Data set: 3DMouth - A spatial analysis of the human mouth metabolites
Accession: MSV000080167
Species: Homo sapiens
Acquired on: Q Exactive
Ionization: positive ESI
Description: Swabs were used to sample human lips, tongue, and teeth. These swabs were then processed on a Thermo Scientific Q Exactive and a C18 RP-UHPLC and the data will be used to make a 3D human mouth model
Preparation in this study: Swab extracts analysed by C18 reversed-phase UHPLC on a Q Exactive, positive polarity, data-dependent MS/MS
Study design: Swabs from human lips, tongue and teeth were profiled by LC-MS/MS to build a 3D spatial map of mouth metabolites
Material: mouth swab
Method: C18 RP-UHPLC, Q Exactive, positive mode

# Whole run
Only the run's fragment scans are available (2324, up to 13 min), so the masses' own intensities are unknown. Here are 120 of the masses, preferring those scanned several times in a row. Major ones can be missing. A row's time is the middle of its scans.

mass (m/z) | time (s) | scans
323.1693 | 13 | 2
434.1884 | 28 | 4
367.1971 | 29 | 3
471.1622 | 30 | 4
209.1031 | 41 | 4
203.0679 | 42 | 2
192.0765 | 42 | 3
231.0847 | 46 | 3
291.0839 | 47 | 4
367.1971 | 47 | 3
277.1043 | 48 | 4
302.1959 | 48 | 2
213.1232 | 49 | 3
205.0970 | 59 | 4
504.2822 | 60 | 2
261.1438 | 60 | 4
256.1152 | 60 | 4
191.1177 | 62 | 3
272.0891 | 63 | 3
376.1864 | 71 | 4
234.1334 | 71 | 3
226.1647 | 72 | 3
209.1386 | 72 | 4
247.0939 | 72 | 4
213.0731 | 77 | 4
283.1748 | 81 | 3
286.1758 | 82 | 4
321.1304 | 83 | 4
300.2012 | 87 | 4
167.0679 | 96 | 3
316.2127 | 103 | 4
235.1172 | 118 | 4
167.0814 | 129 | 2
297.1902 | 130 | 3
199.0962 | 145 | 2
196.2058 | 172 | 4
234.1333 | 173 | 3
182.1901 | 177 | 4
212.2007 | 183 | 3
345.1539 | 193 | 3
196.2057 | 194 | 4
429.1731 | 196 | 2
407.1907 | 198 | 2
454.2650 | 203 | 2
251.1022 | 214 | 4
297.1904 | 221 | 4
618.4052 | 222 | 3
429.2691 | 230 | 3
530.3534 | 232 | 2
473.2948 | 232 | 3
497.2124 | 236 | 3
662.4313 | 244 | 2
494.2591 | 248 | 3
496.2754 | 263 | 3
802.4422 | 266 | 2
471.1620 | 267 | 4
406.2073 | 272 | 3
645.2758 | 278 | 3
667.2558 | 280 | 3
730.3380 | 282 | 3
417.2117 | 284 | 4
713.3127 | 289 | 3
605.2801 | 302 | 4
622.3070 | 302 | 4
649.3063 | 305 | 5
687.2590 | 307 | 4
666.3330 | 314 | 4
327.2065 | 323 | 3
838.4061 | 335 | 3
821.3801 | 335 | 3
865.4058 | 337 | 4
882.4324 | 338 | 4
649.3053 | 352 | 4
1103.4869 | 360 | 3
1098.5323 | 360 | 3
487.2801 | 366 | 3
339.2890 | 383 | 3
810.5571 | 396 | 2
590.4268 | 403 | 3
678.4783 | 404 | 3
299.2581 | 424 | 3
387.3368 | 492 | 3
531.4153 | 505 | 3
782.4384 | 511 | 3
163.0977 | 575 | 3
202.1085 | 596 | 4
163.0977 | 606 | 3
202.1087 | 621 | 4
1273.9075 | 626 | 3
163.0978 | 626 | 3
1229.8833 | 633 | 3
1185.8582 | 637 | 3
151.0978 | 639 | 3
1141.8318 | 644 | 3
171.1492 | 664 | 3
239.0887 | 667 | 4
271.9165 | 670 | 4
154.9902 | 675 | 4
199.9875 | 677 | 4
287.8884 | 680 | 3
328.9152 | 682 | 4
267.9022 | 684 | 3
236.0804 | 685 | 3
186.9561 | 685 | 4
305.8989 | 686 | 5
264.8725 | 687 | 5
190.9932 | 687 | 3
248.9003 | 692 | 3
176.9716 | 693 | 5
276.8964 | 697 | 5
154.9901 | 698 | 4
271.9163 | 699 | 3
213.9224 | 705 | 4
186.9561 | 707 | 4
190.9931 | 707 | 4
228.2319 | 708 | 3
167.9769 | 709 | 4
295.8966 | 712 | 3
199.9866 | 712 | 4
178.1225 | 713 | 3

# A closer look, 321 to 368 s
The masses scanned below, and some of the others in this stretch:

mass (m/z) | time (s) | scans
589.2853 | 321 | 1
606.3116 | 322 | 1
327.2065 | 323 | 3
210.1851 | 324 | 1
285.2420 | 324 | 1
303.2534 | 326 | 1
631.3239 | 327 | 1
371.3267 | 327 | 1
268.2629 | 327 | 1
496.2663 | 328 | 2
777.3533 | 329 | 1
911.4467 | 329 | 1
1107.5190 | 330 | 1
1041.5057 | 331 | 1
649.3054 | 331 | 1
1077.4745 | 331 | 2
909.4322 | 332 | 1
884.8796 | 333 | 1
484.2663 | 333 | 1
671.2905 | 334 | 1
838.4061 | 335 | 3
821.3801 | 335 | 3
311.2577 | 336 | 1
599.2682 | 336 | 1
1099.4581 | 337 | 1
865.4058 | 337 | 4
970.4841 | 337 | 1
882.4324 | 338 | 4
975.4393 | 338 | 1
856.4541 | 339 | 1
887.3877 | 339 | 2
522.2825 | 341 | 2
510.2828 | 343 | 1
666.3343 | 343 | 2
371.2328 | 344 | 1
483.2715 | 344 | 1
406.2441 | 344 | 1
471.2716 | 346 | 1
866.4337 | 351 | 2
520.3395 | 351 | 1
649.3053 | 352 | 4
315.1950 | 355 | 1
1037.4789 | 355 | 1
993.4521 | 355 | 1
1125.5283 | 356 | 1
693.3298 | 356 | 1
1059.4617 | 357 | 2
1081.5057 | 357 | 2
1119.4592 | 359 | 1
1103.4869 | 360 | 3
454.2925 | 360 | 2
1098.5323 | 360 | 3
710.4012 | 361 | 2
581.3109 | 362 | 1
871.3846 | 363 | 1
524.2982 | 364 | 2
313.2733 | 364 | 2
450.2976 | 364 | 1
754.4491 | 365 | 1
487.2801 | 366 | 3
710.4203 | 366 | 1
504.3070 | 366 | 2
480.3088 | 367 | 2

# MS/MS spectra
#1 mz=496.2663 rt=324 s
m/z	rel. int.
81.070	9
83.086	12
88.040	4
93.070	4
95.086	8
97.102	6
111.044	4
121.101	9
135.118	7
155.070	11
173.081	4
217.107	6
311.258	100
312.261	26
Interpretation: Composition C22H43NO9P+; not identified further. Class: Glycerophospholipids.
Peak assignments: 81.070 C6H9+; 83.086 C6H11+; 88.040 C3H6NO2+; 93.070 C7H9+; 95.086 C7H11+; 97.102 C7H13+; 111.044 C6H7O2+; 121.101 C9H13+; 173.081 C8H13O4+; 217.107 C10H17O5+; 311.258 C19H35O3+

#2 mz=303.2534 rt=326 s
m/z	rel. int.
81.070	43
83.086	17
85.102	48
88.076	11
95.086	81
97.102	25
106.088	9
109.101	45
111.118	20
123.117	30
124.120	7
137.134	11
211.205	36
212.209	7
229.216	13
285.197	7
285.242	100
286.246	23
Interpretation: Probably MG 14:0, C17H34O4, as [M+H]+.
Peak assignments: 81.070 C6H9+; 83.086 C6H11+; 85.102 C6H13+; 95.086 C7H11+; 97.102 C7H13+; 109.101 C8H13+; 123.117 C9H15+; 211.205 C14H27O+ loss of C3H8O3; 229.216 C14H29O2+ loss of C3H6O2; 285.242 C17H33O3+ loss of H2O

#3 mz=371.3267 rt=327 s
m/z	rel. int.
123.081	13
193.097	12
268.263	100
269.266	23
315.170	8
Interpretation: Composition C21H43N2O3+; not identified further.
Peak assignments: 123.081 C8H11O+; 268.263 C17H34NO+

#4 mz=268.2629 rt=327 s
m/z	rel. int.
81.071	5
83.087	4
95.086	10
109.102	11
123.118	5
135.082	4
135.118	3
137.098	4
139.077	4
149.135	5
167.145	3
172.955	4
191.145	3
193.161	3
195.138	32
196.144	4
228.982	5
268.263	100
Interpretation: Best ion formula, uncertain: C17H34NO+.

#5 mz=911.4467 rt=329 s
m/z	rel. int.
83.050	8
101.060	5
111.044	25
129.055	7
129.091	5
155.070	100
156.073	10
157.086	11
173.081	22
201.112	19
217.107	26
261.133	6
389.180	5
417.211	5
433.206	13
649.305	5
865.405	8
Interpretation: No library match. No confident formula. Low-mass fragments fit 111.044 C6H7O2+, 83.050 C5H7O+.

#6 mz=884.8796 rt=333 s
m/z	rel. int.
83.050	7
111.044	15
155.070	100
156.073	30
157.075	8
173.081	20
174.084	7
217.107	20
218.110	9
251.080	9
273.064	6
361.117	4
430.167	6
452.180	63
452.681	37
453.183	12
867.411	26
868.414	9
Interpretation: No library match. No confident formula. Low-mass fragments fit 111.044 C6H7O2+, 83.050 C5H7O+.

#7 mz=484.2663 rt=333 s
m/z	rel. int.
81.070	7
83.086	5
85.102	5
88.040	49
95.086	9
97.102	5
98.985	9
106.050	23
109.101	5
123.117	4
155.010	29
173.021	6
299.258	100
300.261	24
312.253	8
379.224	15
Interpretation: A weak lead: LPS 15:0, C21H42NO9P, [M+H]+.
Peak assignments: 81.070 C6H9+; 83.086 C6H11+; 85.102 C6H13+; 88.040 C3H6NO2+; 95.086 C7H11+; 97.102 C7H13+; 98.985 H4O4P+; 106.050 C3H8NO3+; 109.101 C8H13+; 123.117 C9H15+; 155.010 C3H8O5P+; 173.021 C3H10O6P+; 299.258 C18H35O3+; 312.253 C18H34NO3+; 379.224 C18H36O6P+

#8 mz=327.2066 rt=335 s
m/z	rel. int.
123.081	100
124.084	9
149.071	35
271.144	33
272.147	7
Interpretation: Likely formula C20H26N2O2 ([M+H]+, ion C20H27N2O2+). Class: Benzene and substituted derivatives.
Peak assignments: 123.081 C8H11O+; 149.071 C8H9N2O+; 271.144 C16H19N2O2+ loss of C4H8

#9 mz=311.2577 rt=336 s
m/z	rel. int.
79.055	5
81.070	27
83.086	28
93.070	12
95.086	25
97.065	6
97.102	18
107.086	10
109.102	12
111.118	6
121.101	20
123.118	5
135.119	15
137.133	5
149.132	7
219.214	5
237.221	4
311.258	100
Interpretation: Composition C19H35O3+; not identified further. Class: Glycerolipids.
Peak assignments: 79.055 C6H7+; 81.070 C6H9+; 83.086 C6H11+; 93.070 C7H9+; 95.086 C7H11+; 97.065 C6H9O+; 97.102 C7H13+; 107.086 C8H11+; 109.102 C8H13+; 121.101 C9H13+; 137.133 C10H17+; 149.132 C11H17+; 237.221 C16H29O+ loss of C3H6O2; 311.258 C19H35O3+ (precursor)

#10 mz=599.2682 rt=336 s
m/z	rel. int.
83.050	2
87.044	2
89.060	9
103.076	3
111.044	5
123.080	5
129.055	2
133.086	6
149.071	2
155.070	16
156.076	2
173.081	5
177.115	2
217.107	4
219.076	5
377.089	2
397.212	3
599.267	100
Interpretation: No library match. No confident formula. Low-mass fragments fit 133.086 C6H13O3+, 123.080 C8H11O+, 111.044 C6H7O2+, 103.076 C5H11O2+, 89.060 C4H9O2+, 87.044 C4H7O2+, 83.050 C5H7O+.

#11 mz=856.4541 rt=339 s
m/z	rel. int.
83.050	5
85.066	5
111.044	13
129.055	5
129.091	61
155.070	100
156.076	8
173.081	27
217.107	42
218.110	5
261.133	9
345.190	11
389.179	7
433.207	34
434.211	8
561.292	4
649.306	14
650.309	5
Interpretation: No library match. No confident formula. Low-mass fragments fit 129.091 C7H13O2+, 111.044 C6H7O2+, 83.050 C5H7O+.

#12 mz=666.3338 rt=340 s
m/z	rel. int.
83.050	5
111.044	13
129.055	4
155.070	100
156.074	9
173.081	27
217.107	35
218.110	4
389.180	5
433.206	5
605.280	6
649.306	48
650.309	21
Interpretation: Likely formula C30H48O15 ([M+NH4]+, ion C30H52NO15+). Class: Carboxylic acids and derivatives.
Candidates for C30H48O15 [M+NH4]+, with the chance of each: O=C1CCCCC(=O)OCCOCCOC(=O)CCCCC(=O)OCCOCCOC(=O)CCCCC(=O)OCCOCCO1 (in silico) (0.21); none of these (0.79)
Peak assignments: 83.050 C5H7O+; 111.044 C6H7O2+; 129.055 C6H9O3+; 173.081 C8H13O4+; 217.107 C10H17O5+; 389.180 C18H29O9+; 433.206 C20H33O10+; 605.280 C28H45O14+ loss of C2H7NO; 649.306 C30H49O15+ loss of NH3

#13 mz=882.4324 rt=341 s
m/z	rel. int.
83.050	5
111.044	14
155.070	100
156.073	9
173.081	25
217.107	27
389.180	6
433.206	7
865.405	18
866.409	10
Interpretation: Likely formula C40H64O20 ([M+NH4]+, ion C40H68NO20+).
Peak assignments: 83.050 C5H7O+; 111.044 C6H7O2+; 173.081 C8H13O4+; 217.107 C10H17O5+; 389.180 C18H29O9+; 433.206 C20H33O10+; 865.405 C40H65O20+ loss of NH3

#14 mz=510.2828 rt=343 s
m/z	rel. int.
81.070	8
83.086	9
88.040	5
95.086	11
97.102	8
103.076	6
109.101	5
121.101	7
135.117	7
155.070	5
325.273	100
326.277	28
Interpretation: Composition C23H45NO9P+; not identified further. Class: Glycerophospholipids.
Peak assignments: 81.070 C6H9+; 83.086 C6H11+; 88.040 C3H6NO2+; 95.086 C7H11+; 97.102 C7H13+; 103.076 C5H11O2+; 109.101 C8H13+; 121.101 C9H13+; 135.117 C10H15+; 325.273 C20H37O3+

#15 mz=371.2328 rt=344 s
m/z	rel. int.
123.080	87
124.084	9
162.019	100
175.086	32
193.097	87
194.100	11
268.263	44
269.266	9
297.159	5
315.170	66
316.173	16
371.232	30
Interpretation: Likely formula C22H30N2O3 ([M+H]+, ion C22H31N2O3+). This scan alone may not settle the call.
Peak assignments: 123.080 C8H11O+; 175.086 C10H11N2O+; 193.097 C10H13N2O2+; 297.159 C18H21N2O2+ loss of C4H10O; 315.170 C18H23N2O3+ loss of C4H8; 371.232 C22H31N2O3+ (precursor)

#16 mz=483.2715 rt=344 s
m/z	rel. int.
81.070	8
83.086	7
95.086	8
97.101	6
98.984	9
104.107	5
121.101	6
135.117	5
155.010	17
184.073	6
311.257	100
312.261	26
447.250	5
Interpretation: Likely formula C22H43O9P ([M+H]+, ion C22H44O9P+). Class: Glycerophospholipids.
Peak assignments: 81.070 C6H9+; 83.086 C6H11+; 95.086 C7H11+; 97.101 C7H13+; 98.984 H4O4P+; 121.101 C9H13+; 135.117 C10H15+; 155.010 C3H8O5P+; 311.257 C19H35O3+; 447.250 C22H40O7P+ loss of 2 H2O

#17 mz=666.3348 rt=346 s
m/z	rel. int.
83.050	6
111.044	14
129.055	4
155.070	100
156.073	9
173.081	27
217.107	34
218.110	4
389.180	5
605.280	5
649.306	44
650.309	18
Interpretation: Likely formula C30H48O15 ([M+NH4]+, ion C30H52NO15+). Class: Carboxylic acids and derivatives.
Candidates for C30H48O15 [M+NH4]+, with the chance of each: O=C1CCCCC(=O)OCCOCCOC(=O)CCCCC(=O)OCCOCCOC(=O)CCCCC(=O)OCCOCCO1 (in silico) (0.21); none of these (0.79)
Peak assignments: 83.050 C5H7O+; 111.044 C6H7O2+; 129.055 C6H9O3+; 173.081 C8H13O4+; 217.107 C10H17O5+; 389.180 C18H29O9+; 605.280 C28H45O14+ loss of C2H7NO; 649.306 C30H49O15+ loss of NH3

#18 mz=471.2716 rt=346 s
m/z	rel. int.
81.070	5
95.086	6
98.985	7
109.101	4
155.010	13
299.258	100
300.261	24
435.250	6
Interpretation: [M+H]+ of LPG 15:0, C21H43O9P.
Peak assignments: 81.070 C6H9+; 95.086 C7H11+; 98.985 H4O4P+; 109.101 C8H13+; 155.010 C3H8O5P+; 299.258 C18H35O3+; 435.250 C21H40O7P+ loss of 2 H2O

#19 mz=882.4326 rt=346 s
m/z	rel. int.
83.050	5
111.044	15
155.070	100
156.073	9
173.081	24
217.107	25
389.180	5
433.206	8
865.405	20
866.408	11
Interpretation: Likely formula C40H64O20 ([M+NH4]+, ion C40H68NO20+).
Peak assignments: 83.050 C5H7O+; 111.044 C6H7O2+; 173.081 C8H13O4+; 217.107 C10H17O5+; 389.180 C18H29O9+; 433.206 C20H33O10+; 865.405 C40H65O20+ loss of NH3

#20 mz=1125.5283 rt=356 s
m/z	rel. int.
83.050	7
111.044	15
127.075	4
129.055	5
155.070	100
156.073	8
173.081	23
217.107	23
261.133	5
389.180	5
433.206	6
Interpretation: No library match. No confident formula. Low-mass fragments fit 111.044 C6H7O2+, 83.050 C5H7O+.

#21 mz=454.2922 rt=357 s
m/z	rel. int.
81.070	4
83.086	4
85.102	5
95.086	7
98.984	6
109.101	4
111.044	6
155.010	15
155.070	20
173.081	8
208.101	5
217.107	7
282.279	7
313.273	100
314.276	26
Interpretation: LPE 16:0, C21H44NO7P, [M+H]+; lysophosphatidylethanolamine by its class-specific fragments.
Peak assignments: 81.070 C6H9+; 83.086 C6H11+; 85.102 C6H13+; 95.086 C7H11+; 98.984 H4O4P+; 109.101 C8H13+; 111.044 C6H7O2+; 155.010 C3H8O5P+; 173.081 C8H13O4+; 282.279 C18H36NO+; 313.273 C19H37O3+

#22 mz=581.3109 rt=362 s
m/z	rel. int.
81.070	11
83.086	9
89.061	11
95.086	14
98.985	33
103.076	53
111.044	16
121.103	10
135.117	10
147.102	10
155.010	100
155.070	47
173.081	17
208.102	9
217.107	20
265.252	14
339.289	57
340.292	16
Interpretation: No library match. No confident formula. Low-mass fragments fit 147.102 C7H15O3+, 135.117 C10H15+, 111.044 C6H7O2+, 103.076 C5H11O2+, 95.086 C7H11+, 83.086 C6H11+, 81.070 C6H9+.

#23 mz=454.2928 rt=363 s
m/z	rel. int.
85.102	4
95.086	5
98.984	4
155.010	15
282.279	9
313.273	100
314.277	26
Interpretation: Lipid: LPE 16:0 (C21H44NO7P, [M+H]+).
Peak assignments: 85.102 C6H13+; 95.086 C7H11+; 98.984 H4O4P+; 155.010 C3H8O5P+; 282.279 C18H36NO+; 313.273 C19H37O3+

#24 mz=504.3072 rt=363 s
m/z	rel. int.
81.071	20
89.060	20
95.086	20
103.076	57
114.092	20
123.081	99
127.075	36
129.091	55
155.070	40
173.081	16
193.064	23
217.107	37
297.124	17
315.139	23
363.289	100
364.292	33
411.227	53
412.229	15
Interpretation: [M+H]+ of LPE 20:3, C25H46NO7P (rule-based lipid annotation).
Peak assignments: 95.086 C7H11+; 103.076 C5H11O2+; 114.092 C6H12NO+; 123.081 C8H11O+; 127.075 C7H11O2+; 129.091 C7H13O2+; 173.081 C8H13O4+; 193.064 C7H14O4P+; 363.289 C23H39O3+

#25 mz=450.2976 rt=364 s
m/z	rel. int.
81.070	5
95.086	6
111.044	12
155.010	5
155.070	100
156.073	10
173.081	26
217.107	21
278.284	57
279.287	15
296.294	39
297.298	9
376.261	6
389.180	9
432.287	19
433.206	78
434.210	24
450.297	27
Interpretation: Probably LPE O-17:2, C22H44NO6P, as [M+H]+.
Peak assignments: 81.070 C6H9+; 95.086 C7H11+; 111.044 C6H7O2+; 155.010 C3H8O5P+; 278.284 C19H36N+; 296.294 C19H38NO+; 376.261 C19H39NO4P+ loss of C3H6O2; 432.287 C22H43NO5P+ loss of H2O; 450.297 C22H45NO6P+ (precursor)

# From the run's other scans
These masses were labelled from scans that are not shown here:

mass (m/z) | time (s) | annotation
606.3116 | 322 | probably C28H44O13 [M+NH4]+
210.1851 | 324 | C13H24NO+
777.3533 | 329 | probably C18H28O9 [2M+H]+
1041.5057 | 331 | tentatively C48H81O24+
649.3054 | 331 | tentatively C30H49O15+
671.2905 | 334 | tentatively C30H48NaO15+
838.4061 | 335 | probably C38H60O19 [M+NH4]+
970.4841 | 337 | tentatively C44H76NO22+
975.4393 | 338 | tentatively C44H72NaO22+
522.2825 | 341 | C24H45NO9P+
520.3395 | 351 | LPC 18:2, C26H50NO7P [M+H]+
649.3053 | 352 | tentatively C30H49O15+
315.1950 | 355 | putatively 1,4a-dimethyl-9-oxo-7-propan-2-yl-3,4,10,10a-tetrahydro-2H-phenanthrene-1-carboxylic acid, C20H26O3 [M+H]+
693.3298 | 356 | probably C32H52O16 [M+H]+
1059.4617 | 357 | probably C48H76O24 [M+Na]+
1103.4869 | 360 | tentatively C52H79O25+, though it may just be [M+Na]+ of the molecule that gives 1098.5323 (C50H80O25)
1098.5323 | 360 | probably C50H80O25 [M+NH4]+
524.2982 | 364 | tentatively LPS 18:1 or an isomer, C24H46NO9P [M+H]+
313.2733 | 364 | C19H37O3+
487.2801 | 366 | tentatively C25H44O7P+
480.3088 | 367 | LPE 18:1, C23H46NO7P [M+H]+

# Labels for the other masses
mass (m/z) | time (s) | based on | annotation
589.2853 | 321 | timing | probably [M+H]+ of the molecule that gives 606.3116 (C28H44O13)
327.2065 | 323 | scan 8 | probably C20H26N2O2 [M+H]+
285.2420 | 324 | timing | probably [M+H-H2O]+ of the molecule that gives 303.2534 (likely MG 14:0)
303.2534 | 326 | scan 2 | likely MG 14:0, C17H34O4 [M+H]+
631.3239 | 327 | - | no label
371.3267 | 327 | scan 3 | C21H43N2O3+
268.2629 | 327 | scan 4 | tentatively C17H34NO+
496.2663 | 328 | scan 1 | C22H43NO9P+
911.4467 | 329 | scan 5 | no label
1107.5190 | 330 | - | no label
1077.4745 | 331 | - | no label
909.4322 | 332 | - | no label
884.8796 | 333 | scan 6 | no label
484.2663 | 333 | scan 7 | tentatively LPS 15:0, C21H42NO9P [M+H]+
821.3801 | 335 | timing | probably [M+H]+ of the molecule that gives 838.4061 (C38H60O19)
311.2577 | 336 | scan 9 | C19H35O3+
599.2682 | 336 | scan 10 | no label
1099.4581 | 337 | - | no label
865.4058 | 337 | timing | probably [M+H]+ of the molecule that gives 882.4324 (C40H64O20)
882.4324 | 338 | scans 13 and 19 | probably C40H64O20 [M+NH4]+
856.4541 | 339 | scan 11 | no label
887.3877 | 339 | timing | probably [M+Na]+ of the molecule that gives 882.4324 (C40H64O20)
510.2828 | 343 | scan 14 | C23H45NO9P+
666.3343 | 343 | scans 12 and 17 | probably C30H48O15 [M+NH4]+
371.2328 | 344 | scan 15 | probably C22H30N2O3 [M+H]+
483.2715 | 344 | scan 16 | probably C22H43O9P [M+H]+
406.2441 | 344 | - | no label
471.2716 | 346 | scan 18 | LPG 15:0, C21H43O9P [M+H]+
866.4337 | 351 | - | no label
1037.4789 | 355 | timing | probably [M+H]+ of the molecule that gives 1059.4617 (C48H76O24)
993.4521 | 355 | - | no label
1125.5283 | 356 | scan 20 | no label
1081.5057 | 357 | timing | probably [M+H]+ of the molecule that gives 1098.5323 (C50H80O25)
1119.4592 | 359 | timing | probably [M+K]+ of the molecule that gives 1098.5323 (C50H80O25)
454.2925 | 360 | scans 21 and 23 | LPE 16:0, C21H44NO7P [M+H]+
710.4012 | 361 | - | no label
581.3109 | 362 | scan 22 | no label
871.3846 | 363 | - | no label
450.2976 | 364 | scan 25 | likely LPE O-17:2, C22H44NO6P [M+H]+
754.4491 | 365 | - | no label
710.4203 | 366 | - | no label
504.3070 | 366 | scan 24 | LPE 20:3, C25H46NO7P [M+H]+

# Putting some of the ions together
- At 322 s, 2 masses probably come from one molecule, C28H44O13: 606.3116 [M+NH4]+ and 589.2853 [M+H]+.
- At 326 s, 2 masses probably come from one molecule, likely MG 14:0 (C17H34O4): 303.2534 [M+H]+ and 285.2420 [M+H-H2O]+.
- At 335 s, 2 masses probably come from one molecule, C38H60O19: 838.4061 [M+NH4]+ and 821.3801 [M+H]+.
- At 338 s, 3 masses probably come from one molecule, C40H64O20: 882.4324 [M+NH4]+, 865.4058 [M+H]+ and 887.3877 [M+Na]+.
- At 357 s, 2 masses probably come from one molecule, C48H76O24: 1059.4617 [M+Na]+ and 1037.4789 [M+H]+.
- At 360 s, 3 masses probably come from one molecule, C50H80O25: 1098.5323 [M+NH4]+, 1081.5057 [M+H]+ and 1119.4592 [M+K]+.